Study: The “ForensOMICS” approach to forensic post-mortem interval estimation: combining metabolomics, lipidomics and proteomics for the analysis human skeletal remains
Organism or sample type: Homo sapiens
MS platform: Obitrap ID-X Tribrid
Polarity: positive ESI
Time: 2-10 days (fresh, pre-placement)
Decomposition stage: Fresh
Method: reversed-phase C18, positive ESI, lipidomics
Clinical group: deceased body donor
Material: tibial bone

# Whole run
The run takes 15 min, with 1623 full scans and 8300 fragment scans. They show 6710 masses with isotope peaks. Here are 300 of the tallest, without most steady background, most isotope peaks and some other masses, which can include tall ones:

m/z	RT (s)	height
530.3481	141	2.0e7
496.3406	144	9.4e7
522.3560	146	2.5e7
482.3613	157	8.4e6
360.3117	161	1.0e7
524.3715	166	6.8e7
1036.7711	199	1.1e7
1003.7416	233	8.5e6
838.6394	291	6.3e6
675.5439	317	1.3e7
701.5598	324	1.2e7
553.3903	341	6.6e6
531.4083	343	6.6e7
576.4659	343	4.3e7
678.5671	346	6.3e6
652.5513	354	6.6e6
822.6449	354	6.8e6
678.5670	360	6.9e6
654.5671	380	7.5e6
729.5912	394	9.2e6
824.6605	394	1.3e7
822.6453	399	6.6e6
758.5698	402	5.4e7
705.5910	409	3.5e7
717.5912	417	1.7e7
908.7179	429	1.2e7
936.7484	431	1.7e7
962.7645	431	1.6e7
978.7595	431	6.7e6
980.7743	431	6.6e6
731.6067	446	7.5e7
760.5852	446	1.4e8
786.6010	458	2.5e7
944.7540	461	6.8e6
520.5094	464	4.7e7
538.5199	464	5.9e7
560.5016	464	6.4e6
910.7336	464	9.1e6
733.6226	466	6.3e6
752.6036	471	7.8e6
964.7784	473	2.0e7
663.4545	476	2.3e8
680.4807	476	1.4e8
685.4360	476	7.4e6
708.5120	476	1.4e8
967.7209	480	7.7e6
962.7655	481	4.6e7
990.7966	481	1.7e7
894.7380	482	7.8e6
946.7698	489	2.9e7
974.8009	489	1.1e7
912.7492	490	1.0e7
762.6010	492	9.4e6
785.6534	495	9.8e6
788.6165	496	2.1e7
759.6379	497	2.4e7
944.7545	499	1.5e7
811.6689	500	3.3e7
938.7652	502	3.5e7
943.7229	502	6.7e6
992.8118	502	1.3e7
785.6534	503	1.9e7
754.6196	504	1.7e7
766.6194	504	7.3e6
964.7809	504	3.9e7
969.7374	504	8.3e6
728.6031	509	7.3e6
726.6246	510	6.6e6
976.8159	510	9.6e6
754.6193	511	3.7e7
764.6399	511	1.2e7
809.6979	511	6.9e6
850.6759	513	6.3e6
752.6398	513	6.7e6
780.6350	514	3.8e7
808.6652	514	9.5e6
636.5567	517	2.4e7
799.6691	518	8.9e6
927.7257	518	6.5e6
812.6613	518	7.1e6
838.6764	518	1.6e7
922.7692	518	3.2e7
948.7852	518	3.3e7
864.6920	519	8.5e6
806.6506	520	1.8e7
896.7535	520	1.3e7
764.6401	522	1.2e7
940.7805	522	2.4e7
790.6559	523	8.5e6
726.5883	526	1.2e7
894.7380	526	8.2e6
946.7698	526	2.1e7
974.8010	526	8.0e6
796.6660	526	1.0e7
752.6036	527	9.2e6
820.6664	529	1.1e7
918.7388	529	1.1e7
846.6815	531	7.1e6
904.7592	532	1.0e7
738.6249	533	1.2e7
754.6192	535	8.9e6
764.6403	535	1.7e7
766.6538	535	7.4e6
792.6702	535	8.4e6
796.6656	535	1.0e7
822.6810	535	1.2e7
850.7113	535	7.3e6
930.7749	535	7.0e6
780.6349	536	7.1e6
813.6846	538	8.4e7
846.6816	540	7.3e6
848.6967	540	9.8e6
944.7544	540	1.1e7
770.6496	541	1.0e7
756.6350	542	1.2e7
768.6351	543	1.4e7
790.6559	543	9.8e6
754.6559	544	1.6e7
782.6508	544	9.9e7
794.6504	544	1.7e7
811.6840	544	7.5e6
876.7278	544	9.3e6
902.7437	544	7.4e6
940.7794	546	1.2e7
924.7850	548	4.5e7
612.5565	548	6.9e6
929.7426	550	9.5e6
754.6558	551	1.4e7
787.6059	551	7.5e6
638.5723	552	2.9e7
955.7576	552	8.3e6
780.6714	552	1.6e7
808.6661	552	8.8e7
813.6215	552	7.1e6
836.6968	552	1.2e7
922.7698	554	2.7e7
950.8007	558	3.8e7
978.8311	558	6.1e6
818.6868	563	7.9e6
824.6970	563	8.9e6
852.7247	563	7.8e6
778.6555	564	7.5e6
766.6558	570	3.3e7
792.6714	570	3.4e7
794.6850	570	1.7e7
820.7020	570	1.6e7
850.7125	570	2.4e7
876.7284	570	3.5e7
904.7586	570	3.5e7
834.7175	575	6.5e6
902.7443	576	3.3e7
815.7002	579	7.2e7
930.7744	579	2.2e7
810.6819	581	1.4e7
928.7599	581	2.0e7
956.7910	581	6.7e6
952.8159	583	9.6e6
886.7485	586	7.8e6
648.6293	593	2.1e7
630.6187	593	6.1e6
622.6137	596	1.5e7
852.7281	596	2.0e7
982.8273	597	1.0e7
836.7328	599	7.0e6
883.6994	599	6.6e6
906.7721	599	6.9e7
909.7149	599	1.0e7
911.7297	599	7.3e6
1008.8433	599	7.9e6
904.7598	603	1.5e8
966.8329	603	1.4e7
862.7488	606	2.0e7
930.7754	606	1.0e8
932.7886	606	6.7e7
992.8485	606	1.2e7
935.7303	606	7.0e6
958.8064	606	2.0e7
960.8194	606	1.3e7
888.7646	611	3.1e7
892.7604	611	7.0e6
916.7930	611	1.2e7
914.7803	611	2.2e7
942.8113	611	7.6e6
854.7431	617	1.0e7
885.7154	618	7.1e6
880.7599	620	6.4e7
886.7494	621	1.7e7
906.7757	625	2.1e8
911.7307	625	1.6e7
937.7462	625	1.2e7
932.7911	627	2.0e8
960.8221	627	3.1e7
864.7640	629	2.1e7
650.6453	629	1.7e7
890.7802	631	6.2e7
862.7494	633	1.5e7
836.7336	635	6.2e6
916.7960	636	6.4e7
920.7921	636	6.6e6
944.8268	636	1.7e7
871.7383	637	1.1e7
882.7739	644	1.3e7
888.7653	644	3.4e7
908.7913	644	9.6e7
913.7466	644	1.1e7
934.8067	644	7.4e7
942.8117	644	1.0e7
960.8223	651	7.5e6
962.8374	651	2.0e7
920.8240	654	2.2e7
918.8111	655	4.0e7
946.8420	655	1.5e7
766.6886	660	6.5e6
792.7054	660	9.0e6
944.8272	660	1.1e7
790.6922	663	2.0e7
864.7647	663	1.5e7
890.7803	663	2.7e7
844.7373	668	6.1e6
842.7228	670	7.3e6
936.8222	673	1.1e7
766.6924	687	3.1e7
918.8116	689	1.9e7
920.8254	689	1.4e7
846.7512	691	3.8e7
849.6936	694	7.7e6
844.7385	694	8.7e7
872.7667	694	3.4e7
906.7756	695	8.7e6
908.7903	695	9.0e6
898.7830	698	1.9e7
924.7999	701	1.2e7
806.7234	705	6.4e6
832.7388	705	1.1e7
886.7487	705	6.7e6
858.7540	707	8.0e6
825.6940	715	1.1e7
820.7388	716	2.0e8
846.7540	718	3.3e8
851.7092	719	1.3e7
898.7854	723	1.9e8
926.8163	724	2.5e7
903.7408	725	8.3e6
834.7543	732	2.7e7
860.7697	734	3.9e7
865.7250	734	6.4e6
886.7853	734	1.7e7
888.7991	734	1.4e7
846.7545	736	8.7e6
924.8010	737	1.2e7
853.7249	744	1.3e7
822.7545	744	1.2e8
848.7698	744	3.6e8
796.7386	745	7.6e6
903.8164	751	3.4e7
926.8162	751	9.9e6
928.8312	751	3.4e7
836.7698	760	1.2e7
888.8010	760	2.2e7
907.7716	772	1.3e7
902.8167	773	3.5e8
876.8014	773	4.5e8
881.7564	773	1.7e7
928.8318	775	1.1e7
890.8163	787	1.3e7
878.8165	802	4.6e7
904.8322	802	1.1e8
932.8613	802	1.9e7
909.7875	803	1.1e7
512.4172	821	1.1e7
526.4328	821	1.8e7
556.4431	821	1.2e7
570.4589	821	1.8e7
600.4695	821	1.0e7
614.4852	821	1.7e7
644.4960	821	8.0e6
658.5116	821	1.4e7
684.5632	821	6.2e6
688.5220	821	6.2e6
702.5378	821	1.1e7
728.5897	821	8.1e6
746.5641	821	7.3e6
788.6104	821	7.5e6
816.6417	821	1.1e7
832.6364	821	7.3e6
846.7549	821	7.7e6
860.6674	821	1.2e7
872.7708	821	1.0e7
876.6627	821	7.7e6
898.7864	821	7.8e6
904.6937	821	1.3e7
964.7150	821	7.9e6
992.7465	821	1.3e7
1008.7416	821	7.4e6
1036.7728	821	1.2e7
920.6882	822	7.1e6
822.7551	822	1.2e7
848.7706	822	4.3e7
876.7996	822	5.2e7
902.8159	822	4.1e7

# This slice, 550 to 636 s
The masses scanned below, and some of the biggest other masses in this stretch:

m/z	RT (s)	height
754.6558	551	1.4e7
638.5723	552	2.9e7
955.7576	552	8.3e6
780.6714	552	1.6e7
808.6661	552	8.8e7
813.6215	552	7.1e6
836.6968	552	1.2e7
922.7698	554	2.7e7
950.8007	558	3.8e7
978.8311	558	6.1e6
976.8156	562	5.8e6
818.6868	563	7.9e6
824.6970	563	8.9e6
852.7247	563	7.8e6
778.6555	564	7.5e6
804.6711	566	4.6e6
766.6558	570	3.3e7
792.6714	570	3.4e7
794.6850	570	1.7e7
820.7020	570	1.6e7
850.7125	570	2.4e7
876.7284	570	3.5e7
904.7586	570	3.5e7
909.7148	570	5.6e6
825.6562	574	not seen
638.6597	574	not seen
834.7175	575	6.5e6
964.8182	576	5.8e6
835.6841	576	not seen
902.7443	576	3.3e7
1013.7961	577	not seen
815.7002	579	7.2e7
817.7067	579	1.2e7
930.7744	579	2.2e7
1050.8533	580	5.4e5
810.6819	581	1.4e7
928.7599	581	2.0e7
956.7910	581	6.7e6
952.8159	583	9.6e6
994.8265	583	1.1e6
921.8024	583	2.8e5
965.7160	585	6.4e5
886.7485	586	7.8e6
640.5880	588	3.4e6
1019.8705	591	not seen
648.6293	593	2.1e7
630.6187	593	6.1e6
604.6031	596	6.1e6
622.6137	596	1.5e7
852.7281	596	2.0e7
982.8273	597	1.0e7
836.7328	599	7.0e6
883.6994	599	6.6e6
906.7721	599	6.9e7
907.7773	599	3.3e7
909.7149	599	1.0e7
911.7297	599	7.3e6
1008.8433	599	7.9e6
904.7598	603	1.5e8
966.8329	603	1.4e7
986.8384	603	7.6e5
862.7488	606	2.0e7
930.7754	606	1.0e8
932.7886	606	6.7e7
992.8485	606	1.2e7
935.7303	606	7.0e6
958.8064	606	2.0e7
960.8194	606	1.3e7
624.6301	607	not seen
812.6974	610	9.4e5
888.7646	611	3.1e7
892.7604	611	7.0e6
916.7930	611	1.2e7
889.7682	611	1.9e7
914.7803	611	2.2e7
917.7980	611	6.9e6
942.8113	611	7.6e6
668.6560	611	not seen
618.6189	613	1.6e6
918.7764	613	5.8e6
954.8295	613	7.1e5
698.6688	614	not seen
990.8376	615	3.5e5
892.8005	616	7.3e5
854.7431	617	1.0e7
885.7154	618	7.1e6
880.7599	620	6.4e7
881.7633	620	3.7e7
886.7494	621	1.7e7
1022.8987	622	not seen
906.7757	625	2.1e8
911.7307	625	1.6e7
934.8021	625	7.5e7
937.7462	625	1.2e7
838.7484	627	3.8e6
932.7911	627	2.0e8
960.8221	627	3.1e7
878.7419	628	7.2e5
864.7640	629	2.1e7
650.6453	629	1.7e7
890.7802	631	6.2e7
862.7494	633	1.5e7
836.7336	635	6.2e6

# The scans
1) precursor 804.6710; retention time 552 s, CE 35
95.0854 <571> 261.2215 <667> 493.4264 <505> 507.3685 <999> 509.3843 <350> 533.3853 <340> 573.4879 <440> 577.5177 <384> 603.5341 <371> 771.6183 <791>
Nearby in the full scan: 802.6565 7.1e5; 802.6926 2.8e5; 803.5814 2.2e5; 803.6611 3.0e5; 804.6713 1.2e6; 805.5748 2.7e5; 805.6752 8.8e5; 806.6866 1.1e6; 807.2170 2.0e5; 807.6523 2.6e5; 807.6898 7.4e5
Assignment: Best ion formula, uncertain: C49H90NO7+.
Assigned peaks: 95.0854 C7H11+ | 261.2215 C18H29O+ | 493.4264 C31H57O4+ | 507.3685 C30H51O6+ | 509.3843 C30H53O6+ | 533.3853 C32H53O6+ | 573.4879 C37H65O4+ | 577.5177 C37H69O4+ | 603.5341 C39H71O4+

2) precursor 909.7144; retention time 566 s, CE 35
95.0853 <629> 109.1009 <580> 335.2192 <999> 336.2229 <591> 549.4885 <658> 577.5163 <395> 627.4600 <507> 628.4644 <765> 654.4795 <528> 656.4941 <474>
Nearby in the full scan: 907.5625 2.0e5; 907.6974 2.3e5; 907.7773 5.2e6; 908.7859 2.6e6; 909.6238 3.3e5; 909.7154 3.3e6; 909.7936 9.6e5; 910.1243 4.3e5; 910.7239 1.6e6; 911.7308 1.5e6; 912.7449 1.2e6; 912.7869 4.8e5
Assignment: Best ion formula, uncertain: C55H98NaO8+.
Assigned peaks: 95.0853 C7H11+ | 109.1009 C8H13+ | 335.2192 C18H32NaO4+ | 549.4885 C35H65O4+ | 628.4644 C37H65NaO6+• | 654.4795 C39H67NaO6+• | 656.4941 C39H69NaO6+•

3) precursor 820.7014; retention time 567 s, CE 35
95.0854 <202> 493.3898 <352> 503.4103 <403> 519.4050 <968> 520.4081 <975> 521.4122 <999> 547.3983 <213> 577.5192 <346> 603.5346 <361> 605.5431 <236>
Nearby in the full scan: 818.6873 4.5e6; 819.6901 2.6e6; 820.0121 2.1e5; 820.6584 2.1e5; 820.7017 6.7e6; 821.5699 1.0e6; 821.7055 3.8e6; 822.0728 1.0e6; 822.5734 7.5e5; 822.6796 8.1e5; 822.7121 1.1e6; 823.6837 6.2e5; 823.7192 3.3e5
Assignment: Best ion formula, uncertain: C50H94NO7+. Estimated probability 0.86. Class: Glycerolipids.
Assigned peaks: 95.0854 C7H11+ | 493.3898 C30H53O5+ | 503.4103 C32H55O4+ | 519.4050 C32H55O5+ | 577.5192 C37H69O4+ | 603.5346 C39H71O4+

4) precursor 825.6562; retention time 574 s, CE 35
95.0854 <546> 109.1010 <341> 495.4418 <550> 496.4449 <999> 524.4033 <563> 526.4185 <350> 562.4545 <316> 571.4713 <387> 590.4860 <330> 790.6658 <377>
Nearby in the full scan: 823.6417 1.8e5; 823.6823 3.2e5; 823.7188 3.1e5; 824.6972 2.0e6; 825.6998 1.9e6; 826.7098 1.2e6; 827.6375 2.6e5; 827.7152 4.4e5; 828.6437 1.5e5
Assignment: The ion is C50H90NaO7+. Estimated probability 0.93. Class: Glycerolipids. This ion alone may not settle the call.
Assigned peaks: 95.0854 C7H11+ | 109.1010 C8H13+ | 495.4418 C31H59O4+

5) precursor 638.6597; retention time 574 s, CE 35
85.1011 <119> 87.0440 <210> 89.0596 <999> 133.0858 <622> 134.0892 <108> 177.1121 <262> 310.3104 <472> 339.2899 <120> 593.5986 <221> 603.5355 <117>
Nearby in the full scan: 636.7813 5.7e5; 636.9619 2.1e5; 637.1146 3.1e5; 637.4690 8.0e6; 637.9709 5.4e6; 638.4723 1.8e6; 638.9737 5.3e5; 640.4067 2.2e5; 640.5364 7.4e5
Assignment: By mass alone: 89.0596 C4H9O2+, 87.0440 C4H7O2+, 85.1011 C6H13+. Formula: undetermined. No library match.

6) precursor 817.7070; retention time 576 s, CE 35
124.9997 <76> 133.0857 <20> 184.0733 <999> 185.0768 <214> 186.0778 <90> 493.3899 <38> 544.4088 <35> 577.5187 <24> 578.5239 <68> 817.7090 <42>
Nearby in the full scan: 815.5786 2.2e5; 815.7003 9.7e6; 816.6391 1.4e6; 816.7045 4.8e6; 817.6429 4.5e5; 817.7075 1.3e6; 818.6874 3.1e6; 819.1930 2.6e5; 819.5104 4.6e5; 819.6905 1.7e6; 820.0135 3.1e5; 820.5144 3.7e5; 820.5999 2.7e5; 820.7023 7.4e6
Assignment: Probably SM 42:1;O2, C47H95N2O6P, as [M+H]+. What was isolated is the M+2 isotope of that ion. Estimated probability 0.86.

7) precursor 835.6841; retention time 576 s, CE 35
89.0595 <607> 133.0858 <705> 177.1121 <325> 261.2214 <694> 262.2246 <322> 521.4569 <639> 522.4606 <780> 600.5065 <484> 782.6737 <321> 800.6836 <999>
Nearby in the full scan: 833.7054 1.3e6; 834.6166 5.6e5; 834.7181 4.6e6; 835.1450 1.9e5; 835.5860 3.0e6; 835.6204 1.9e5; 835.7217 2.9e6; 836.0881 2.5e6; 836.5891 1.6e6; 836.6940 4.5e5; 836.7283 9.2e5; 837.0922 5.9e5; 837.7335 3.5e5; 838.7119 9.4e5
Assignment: By mass alone: 89.0595 C4H9O2+. Formula: undetermined. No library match.

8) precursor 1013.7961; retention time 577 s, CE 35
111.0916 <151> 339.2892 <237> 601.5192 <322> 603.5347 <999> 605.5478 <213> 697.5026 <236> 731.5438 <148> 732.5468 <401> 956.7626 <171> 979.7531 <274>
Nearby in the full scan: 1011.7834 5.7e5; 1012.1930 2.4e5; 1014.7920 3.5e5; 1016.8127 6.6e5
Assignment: By mass alone: 111.0916 C6H11N2+. Formula: undetermined. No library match.

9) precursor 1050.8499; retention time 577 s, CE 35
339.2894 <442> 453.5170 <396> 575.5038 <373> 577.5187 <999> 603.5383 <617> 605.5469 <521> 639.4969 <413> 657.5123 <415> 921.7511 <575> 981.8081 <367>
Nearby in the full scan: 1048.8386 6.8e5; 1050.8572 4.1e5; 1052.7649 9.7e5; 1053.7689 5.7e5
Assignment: Formula: undetermined. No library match.

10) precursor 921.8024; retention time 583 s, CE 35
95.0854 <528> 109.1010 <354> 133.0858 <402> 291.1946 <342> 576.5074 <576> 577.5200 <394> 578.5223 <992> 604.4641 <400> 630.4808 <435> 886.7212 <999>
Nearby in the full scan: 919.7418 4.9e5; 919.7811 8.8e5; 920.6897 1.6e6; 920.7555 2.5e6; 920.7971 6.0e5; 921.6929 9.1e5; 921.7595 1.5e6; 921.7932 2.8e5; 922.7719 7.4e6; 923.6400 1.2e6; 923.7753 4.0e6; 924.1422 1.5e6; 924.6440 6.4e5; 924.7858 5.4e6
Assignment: By mass alone: 109.1010 C8H13+, 95.0854 C7H11+. Formula: undetermined. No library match.

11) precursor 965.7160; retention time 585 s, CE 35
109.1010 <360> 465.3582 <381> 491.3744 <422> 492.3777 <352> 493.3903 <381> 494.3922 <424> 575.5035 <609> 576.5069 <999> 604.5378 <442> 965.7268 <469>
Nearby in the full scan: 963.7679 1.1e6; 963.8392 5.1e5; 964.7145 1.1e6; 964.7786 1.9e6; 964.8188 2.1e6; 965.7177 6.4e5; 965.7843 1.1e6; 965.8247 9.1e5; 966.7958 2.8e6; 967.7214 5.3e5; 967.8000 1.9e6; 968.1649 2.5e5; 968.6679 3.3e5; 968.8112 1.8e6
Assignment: By mass alone: 109.1010 C8H13+. Formula: undetermined. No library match. The spectrum may be mixed.

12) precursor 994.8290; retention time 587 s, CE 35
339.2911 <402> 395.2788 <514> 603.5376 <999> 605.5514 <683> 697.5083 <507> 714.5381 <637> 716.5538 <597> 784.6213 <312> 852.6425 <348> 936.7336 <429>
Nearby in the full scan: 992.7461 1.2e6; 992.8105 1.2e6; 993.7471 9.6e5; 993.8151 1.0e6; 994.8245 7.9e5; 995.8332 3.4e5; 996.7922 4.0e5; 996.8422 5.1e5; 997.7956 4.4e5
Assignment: Formula: undetermined. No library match.

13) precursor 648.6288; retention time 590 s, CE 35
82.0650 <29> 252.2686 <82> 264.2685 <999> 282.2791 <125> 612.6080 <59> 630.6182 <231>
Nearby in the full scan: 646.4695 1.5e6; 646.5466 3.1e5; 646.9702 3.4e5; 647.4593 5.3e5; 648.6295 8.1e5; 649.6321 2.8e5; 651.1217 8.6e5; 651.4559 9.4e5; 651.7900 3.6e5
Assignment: ceramide; Cer 18:1;O2/24:1; C42H81NO3; [M+H]+.
Assigned peaks: 252.2686 C17H34N+ | 264.2685 C18H34N+ | 282.2791 C18H36NO+ | 612.6080 C42H78NO+ (loss of 2 H2O) | 630.6182 C42H80NO2+ (loss of H2O)

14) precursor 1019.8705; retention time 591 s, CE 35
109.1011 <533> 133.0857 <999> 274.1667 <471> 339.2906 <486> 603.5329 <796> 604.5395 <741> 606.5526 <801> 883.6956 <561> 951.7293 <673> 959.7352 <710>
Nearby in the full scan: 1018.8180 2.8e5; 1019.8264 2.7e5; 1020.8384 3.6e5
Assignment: By mass alone: 109.1011 C8H13+. Formula: undetermined. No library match.

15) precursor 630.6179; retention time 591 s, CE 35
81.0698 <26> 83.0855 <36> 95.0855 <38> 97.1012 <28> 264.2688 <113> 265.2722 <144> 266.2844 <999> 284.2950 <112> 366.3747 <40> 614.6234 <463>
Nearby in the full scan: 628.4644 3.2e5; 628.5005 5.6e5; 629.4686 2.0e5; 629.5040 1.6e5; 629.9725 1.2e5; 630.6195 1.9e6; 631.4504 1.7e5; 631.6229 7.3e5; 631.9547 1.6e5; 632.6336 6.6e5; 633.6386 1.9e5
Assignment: Appears at about the same time as scan 13, whose fragments include this mass, so it may be a piece formed before the scan. Without that clue: The ion is C42H80NO2+. Estimated probability 0.94.
Assigned peaks: 264.2688 C18H34N+ | 266.2844 C18H36N+ | 284.2950 C18H38NO+

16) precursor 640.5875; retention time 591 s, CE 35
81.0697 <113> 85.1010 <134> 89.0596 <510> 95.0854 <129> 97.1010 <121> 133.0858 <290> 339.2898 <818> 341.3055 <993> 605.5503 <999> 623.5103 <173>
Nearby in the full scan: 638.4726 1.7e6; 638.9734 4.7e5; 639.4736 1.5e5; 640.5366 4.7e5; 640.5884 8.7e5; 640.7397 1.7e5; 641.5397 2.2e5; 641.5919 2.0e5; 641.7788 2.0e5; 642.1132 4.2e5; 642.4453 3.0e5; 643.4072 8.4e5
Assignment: Fragments are those of a diacylglycerol. Mass fits DG 18:0_18:1, C39H74O5, as [M+NH4]+.
Assigned peaks: 81.0697 C6H9+ | 85.1010 C6H13+ | 95.0854 C7H11+ | 97.1010 C7H13+ | 339.2898 C21H39O3+ | 341.3055 C21H41O3+ | 605.5503 C39H73O4+ (loss of H2O + NH3)

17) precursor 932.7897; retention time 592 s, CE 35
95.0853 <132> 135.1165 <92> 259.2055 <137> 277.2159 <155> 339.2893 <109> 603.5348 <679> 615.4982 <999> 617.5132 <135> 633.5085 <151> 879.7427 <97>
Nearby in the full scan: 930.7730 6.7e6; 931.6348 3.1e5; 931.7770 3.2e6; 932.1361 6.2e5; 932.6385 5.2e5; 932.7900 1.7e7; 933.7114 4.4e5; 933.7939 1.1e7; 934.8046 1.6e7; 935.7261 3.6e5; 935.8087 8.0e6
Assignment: Best ion formula, uncertain: C57H106NO8+.
Assigned peaks: 95.0853 C7H11+ | 135.1165 C10H15+ | 259.2055 C18H27O+ | 277.2159 C18H29O2+ | 339.2893 C21H39O3+ | 603.5348 C39H71O4+ | 615.4982 C39H67O5+ | 617.5132 C39H69O5+ | 633.5085 C39H69O6+ | 879.7427 C57H99O6+ (loss of 2 H2O + NH3)

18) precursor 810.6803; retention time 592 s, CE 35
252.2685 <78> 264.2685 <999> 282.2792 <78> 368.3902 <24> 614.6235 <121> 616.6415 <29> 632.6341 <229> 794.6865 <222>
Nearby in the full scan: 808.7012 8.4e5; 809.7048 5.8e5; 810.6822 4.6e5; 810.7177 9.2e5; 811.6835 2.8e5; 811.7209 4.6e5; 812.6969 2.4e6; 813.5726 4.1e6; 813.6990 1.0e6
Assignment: Lipid HexCer 42:2;O2 (C48H91NO8, [M+H]+); chains and positions are not fixed. Estimated probability 0.93.
Assigned peaks: 252.2685 C17H34N+ | 264.2685 C18H34N+ | 282.2792 C18H36NO+ | 614.6235 C42H80NO+ (loss of C6H12O7) | 632.6341 C42H82NO2+ (loss of C6H10O6)

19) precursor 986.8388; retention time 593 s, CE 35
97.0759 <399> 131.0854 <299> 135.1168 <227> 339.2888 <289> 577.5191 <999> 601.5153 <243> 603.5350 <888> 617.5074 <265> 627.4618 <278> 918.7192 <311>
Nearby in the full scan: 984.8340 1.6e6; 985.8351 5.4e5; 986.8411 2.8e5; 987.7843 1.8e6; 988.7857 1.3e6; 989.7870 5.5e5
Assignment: By mass alone: 135.1168 C10H15+, 131.0854 C10H11+, 97.0759 C5H9N2+. Formula: undetermined. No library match.

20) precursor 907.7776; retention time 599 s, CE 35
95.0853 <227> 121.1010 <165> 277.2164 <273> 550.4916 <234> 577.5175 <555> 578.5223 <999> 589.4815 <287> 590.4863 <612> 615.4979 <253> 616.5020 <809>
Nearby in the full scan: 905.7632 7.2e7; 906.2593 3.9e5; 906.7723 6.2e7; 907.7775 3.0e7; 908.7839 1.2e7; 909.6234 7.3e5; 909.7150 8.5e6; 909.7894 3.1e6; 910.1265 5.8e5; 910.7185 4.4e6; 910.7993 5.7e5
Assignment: The ion is C55H104NO8+. Estimated probability 0.96. Class: Glycerolipids. What was isolated is the M+1 isotope of that ion.

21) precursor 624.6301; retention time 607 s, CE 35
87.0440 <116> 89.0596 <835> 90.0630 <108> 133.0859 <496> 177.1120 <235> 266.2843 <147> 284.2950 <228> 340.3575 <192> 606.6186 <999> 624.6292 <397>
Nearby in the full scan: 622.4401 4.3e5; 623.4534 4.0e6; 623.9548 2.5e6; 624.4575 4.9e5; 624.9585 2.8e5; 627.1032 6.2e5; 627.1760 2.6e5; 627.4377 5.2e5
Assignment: Likely formula C40H81NO3 ([M+H]+, ion C40H82NO3+). Estimated probability 0.98. Class: Sphingolipids.
Assigned peaks: 87.0440 C4H7O2+ | 266.2843 C18H36N+ | 284.2950 C18H38NO+ | 340.3575 C22H46NO+ | 606.6186 C40H80NO2+ (loss of H2O) | 624.6292 C40H82NO3+ (precursor)

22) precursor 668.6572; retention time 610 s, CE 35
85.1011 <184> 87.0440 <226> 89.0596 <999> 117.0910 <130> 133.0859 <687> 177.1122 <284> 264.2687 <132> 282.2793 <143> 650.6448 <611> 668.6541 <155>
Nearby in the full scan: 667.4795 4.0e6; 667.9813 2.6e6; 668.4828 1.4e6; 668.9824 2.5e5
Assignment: A weak lead: Cer 42:0;O3, C42H85NO4, [M+H]+. Estimated probability 0.55.
Assigned peaks: 85.1011 C6H13+ | 87.0440 C4H7O2+ | 117.0910 C6H13O2+ | 264.2687 C18H34N+ | 282.2793 C18H36NO+ | 650.6448 C42H84NO3+ (loss of H2O) | 668.6541 C42H86NO4+ (precursor)

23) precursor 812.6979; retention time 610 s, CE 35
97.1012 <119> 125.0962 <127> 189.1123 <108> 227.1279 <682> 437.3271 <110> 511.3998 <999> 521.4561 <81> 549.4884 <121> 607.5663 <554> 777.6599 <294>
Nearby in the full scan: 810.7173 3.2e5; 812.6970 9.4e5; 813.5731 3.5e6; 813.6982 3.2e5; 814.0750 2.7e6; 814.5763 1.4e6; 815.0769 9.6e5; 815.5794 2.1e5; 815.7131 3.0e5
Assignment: Best ion formula, uncertain: C48H94NO8+.
Assigned peaks: 97.1012 C7H13+ | 125.0962 C8H13O+ | 189.1123 C9H17O4+ | 227.1279 C12H19O4+ | 437.3271 C26H45O5+ | 511.3998 C30H55O6+ | 521.4561 C33H61O4+ | 549.4884 C35H65O4+ | 607.5663 C39H75O4+ | 777.6599 C48H89O7+ (loss of H2O + NH3)

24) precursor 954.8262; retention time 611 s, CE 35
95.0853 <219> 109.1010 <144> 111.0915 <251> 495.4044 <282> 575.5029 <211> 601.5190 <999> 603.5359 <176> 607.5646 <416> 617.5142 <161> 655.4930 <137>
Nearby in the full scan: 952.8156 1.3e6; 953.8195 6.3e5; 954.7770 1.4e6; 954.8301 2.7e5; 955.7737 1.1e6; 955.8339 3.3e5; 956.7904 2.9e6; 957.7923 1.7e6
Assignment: By mass alone: 111.0915 C6H11N2+, 109.1010 C8H13+, 95.0853 C7H11+. Formula: undetermined. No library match. The spectrum may be mixed.

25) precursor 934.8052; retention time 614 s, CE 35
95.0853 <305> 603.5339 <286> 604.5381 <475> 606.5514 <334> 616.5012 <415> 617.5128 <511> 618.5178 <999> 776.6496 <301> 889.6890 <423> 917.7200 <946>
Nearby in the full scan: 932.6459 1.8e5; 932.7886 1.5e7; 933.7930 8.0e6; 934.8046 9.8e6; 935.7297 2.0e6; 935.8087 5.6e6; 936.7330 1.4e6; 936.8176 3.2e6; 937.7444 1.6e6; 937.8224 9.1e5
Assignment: Best ion formula, uncertain: C57H108NO8+.
Assigned peaks: 95.0853 C7H11+ | 603.5339 C39H71O4+ | 617.5128 C39H69O5+ | 618.5178 C39H70O5+• | 776.6496 C48H88O7+•

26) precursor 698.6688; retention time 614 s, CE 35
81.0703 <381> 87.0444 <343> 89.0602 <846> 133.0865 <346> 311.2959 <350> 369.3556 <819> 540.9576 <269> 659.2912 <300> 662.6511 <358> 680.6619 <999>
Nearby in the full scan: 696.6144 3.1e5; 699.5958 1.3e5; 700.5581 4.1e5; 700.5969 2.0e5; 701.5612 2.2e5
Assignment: Best ion formula, uncertain: C43H88NO5+. This scan alone may not settle the call.

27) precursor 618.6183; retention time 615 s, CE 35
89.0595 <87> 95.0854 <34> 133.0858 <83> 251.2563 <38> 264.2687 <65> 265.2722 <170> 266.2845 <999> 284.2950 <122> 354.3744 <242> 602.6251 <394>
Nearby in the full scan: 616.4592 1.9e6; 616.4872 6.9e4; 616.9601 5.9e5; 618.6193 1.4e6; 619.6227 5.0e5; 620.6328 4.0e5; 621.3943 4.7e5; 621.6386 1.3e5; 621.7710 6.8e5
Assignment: Best ion formula, uncertain: C41H80NO2+. Estimated probability 0.59.
Assigned peaks: 264.2687 C18H34N+ | 266.2845 C18H36N+ | 284.2950 C18H38NO+ | 354.3744 C23H48NO+

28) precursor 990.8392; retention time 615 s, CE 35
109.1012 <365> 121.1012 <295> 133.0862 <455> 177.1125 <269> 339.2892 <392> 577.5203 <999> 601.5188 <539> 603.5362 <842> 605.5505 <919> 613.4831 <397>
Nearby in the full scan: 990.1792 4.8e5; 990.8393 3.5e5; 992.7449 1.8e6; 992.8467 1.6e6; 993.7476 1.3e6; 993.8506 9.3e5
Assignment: By mass alone: 109.1012 C8H13+. Formula: undetermined. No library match.

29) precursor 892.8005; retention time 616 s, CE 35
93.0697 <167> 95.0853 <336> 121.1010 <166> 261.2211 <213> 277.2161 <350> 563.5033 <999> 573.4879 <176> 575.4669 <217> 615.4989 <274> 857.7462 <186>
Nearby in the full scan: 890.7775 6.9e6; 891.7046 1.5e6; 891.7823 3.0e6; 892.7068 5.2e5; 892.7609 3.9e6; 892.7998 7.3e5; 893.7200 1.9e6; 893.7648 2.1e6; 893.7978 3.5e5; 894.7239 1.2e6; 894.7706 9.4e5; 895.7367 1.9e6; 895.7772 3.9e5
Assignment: Likely formula C55H102O7 ([M+NH4]+, ion C55H106NO7+). Estimated probability 0.80. The spectrum may be mixed.
Assigned peaks: 93.0697 C7H9+ | 95.0853 C7H11+ | 261.2211 C18H29O+ | 277.2161 C18H29O2+ | 563.5033 C36H67O4+

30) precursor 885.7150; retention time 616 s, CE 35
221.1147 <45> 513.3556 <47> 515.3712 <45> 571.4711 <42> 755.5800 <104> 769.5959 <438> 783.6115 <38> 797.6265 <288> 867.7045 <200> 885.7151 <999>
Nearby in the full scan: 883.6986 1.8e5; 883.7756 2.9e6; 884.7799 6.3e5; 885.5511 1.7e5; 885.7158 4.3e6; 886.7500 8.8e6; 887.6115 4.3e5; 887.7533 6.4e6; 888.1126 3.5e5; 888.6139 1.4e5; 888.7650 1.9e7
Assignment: Best ion formula, uncertain: C53H98NaO8+.
Assigned peaks: 221.1147 C11H18NaO3+ | 513.3556 C30H50NaO5+ | 515.3712 C30H52NaO5+ | 755.5800 C45H80NaO7+ (loss of C8H18O) | 769.5959 C46H82NaO7+ (loss of C7H16O) | 783.6115 C47H84NaO7+ (loss of C6H14O) | 797.6265 C48H86NaO7+ (loss of C5H12O) | 867.7045 C53H96NaO7+ (loss of H2O) | 885.7151 C53H98NaO8+ (precursor)

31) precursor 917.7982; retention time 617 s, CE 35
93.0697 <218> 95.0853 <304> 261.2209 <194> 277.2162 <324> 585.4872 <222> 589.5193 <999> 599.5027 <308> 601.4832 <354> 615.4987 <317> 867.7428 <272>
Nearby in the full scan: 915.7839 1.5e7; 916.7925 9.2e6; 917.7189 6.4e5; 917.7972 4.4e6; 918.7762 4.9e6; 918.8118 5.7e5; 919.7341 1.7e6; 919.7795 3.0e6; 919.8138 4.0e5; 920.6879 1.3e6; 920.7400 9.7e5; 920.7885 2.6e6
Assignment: Best ion formula, uncertain: C57H106NO7+.

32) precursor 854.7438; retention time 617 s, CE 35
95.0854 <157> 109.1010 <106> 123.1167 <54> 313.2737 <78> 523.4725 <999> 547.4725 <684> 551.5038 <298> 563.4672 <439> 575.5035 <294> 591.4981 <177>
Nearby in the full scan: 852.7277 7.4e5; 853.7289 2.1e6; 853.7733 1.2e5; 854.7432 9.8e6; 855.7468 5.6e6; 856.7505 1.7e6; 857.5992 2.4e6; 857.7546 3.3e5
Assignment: Best ion formula, uncertain: C51H100NO8+. This ion alone may not settle the call.

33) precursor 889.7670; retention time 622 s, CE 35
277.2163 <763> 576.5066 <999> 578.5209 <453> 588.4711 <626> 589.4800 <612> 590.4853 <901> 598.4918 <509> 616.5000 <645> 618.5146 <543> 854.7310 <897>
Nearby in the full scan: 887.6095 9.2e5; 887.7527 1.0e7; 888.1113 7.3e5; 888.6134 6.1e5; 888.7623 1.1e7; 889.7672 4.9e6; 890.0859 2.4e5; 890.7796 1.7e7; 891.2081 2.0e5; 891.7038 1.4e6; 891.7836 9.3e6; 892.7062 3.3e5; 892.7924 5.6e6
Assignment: Best ion formula, uncertain: C55H102NO7+. What was isolated is the M+1 isotope of that ion. Estimated probability 0.74.

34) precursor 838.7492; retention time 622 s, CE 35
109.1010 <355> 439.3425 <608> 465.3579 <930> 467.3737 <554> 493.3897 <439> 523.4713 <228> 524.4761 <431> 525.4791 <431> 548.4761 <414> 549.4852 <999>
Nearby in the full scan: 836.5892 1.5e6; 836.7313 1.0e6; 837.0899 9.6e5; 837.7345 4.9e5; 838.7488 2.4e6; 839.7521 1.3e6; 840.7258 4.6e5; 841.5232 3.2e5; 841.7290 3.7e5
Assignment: Best ion formula, uncertain: C51H100NO7+.

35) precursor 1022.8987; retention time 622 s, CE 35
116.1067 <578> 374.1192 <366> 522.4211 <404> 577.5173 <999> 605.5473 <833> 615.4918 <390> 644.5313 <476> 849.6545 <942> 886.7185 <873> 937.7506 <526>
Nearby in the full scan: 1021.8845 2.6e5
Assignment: Formula: undetermined. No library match.

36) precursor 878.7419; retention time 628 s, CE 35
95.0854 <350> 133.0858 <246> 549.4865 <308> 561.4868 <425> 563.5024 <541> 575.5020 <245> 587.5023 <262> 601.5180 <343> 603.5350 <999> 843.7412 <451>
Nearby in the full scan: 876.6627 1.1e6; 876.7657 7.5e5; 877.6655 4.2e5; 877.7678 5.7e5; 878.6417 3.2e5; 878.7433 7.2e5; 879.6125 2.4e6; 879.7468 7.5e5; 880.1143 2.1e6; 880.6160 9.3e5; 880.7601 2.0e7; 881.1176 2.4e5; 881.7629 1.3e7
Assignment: By mass alone: 95.0854 C7H11+. Formula: undetermined. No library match.

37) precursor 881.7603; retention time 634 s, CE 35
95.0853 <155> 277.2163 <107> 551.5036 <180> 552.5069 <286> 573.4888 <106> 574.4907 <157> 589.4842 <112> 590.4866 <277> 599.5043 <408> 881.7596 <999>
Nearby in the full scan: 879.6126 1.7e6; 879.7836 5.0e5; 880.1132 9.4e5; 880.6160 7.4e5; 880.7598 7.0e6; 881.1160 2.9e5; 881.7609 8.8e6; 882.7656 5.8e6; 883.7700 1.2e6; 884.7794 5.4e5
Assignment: Best ion formula, uncertain: C57H101O6+. Estimated probability 0.57.
Assigned peaks: 95.0853 C7H11+ | 277.2163 C18H29O2+ | 551.5036 C35H67O4+ | 573.4888 C37H65O4+ | 589.4842 C37H65O5+ | 590.4866 C37H66O5+• | 599.5043 C39H67O4+ | 881.7596 C57H101O6+ (precursor)

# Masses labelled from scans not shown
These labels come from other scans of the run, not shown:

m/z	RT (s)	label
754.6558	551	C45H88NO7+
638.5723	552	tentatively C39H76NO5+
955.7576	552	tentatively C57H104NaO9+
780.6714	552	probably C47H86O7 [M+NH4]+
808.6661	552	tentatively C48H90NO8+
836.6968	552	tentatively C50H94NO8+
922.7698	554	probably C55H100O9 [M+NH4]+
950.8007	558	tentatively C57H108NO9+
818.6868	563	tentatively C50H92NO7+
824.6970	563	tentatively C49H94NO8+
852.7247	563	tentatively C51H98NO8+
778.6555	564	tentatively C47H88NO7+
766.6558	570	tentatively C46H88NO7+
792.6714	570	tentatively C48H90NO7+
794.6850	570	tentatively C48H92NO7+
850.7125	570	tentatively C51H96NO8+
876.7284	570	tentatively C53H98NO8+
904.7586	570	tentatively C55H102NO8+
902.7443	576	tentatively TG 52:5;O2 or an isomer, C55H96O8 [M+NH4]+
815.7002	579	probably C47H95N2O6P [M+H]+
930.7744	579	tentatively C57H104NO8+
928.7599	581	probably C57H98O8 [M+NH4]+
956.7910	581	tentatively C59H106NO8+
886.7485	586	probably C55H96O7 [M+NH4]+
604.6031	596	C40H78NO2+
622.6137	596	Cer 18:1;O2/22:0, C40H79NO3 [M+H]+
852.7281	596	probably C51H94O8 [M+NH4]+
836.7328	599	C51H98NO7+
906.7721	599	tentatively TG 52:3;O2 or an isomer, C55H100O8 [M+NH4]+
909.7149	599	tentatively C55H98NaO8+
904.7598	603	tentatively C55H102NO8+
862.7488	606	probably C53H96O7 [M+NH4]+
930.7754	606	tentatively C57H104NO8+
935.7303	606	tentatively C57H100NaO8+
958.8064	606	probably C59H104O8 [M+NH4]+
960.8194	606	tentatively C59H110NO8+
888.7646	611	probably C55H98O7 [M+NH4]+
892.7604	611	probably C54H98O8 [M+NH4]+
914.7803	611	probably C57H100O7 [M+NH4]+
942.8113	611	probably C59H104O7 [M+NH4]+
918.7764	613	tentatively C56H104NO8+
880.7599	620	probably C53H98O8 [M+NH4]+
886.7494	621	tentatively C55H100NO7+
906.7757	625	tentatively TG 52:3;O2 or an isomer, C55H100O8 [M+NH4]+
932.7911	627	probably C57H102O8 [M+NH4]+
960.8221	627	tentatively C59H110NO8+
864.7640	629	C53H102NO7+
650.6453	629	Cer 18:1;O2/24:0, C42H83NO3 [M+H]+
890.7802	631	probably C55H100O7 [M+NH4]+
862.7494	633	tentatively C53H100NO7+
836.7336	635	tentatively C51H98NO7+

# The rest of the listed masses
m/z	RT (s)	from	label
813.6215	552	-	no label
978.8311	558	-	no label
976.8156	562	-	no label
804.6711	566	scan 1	tentatively C49H90NO7+
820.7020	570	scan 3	tentatively C50H94NO7+
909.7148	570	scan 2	tentatively C55H98NaO8+
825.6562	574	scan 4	probably C50H90NaO7+ (not in the survey scan, so doubtful)
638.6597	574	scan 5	no label
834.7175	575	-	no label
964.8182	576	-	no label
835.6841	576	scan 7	no label
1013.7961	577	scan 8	no label
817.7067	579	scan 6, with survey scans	probably an isotope peak of 815.7002
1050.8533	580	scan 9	no label
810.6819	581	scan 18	HexCer 42:2;O2, C48H91NO8 [M+H]+
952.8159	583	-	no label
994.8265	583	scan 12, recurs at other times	no label (perhaps background, or a peak's tail)
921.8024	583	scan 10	no label
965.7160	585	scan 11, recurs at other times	no label (perhaps background, or a peak's tail)
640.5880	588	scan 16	DG 18:0_18:1, C39H74O5 [M+NH4]+
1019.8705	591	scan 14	no label
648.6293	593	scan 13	Cer 18:1;O2/24:1, C42H81NO3 [M+H]+
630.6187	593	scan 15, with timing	C42H80NO2+, probably an in-source fragment of the molecule that gives 648.6293 (Cer 18:1;O2/24:1)
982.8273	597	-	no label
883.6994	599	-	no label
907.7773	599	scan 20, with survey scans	probably an isotope peak of 906.7721
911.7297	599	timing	probably [M+Na]+ of the molecule that gives 906.7721 (tentatively TG 52:3;O2 or an isomer)
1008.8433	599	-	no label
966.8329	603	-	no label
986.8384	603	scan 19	no label
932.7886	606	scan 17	tentatively C57H106NO8+
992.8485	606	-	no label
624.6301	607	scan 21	probably C40H81NO3 [M+H]+ (not in the survey scan, so doubtful)
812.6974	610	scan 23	tentatively C48H94NO8+
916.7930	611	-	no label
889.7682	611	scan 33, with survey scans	probably an isotope peak of 888.7646
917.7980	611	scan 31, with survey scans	probably an isotope peak of 916.7930
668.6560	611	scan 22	tentatively Cer 42:0;O3, C42H85NO4 [M+H]+ (not in the survey scan, so doubtful)
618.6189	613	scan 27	tentatively C41H80NO2+
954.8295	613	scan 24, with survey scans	probably an isotope peak of 953.8204
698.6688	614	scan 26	tentatively C43H88NO5+ (not in the survey scan, so doubtful)
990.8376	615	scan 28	no label
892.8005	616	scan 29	probably C55H102O7 [M+NH4]+ (the spectrum may be mixed)
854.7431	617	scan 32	tentatively C51H100NO8+
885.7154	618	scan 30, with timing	probably [M+Na]+ of the molecule that gives 880.7599 (C53H98O8)
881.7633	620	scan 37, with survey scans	probably an isotope peak of 880.7599, and not the ion that its scan alone suggests
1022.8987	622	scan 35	no label
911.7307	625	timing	probably [M+Na]+ of the molecule that gives 906.7757 (tentatively TG 52:3;O2 or an isomer)
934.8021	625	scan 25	tentatively C57H108NO8+
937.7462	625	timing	probably [M+Na]+ of the molecule that gives 932.7911 (C57H102O8)
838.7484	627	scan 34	tentatively C51H100NO7+
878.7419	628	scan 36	no label

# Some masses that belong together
- At 593 s, 2 masses probably come from one molecule, Cer 18:1;O2/24:1 (C42H81NO3): 648.6293 [M+H]+ and 630.6187 fragment.
- At 599 s, 2 masses probably come from one molecule, tentatively TG 52:3;O2 or an isomer (C55H100O8): 906.7721 [M+NH4]+ and 911.7297 [M+Na]+.
- At 620 s, 2 masses probably come from one molecule, C53H98O8: 880.7599 [M+NH4]+ and 885.7154 [M+Na]+.
- At 625 s, 2 masses probably come from one molecule, tentatively TG 52:3;O2 or an isomer (C55H100O8): 906.7757 [M+NH4]+ and 911.7307 [M+Na]+.
- At 627 s, 2 masses probably come from one molecule, C57H102O8: 932.7911 [M+NH4]+ and 937.7462 [M+Na]+.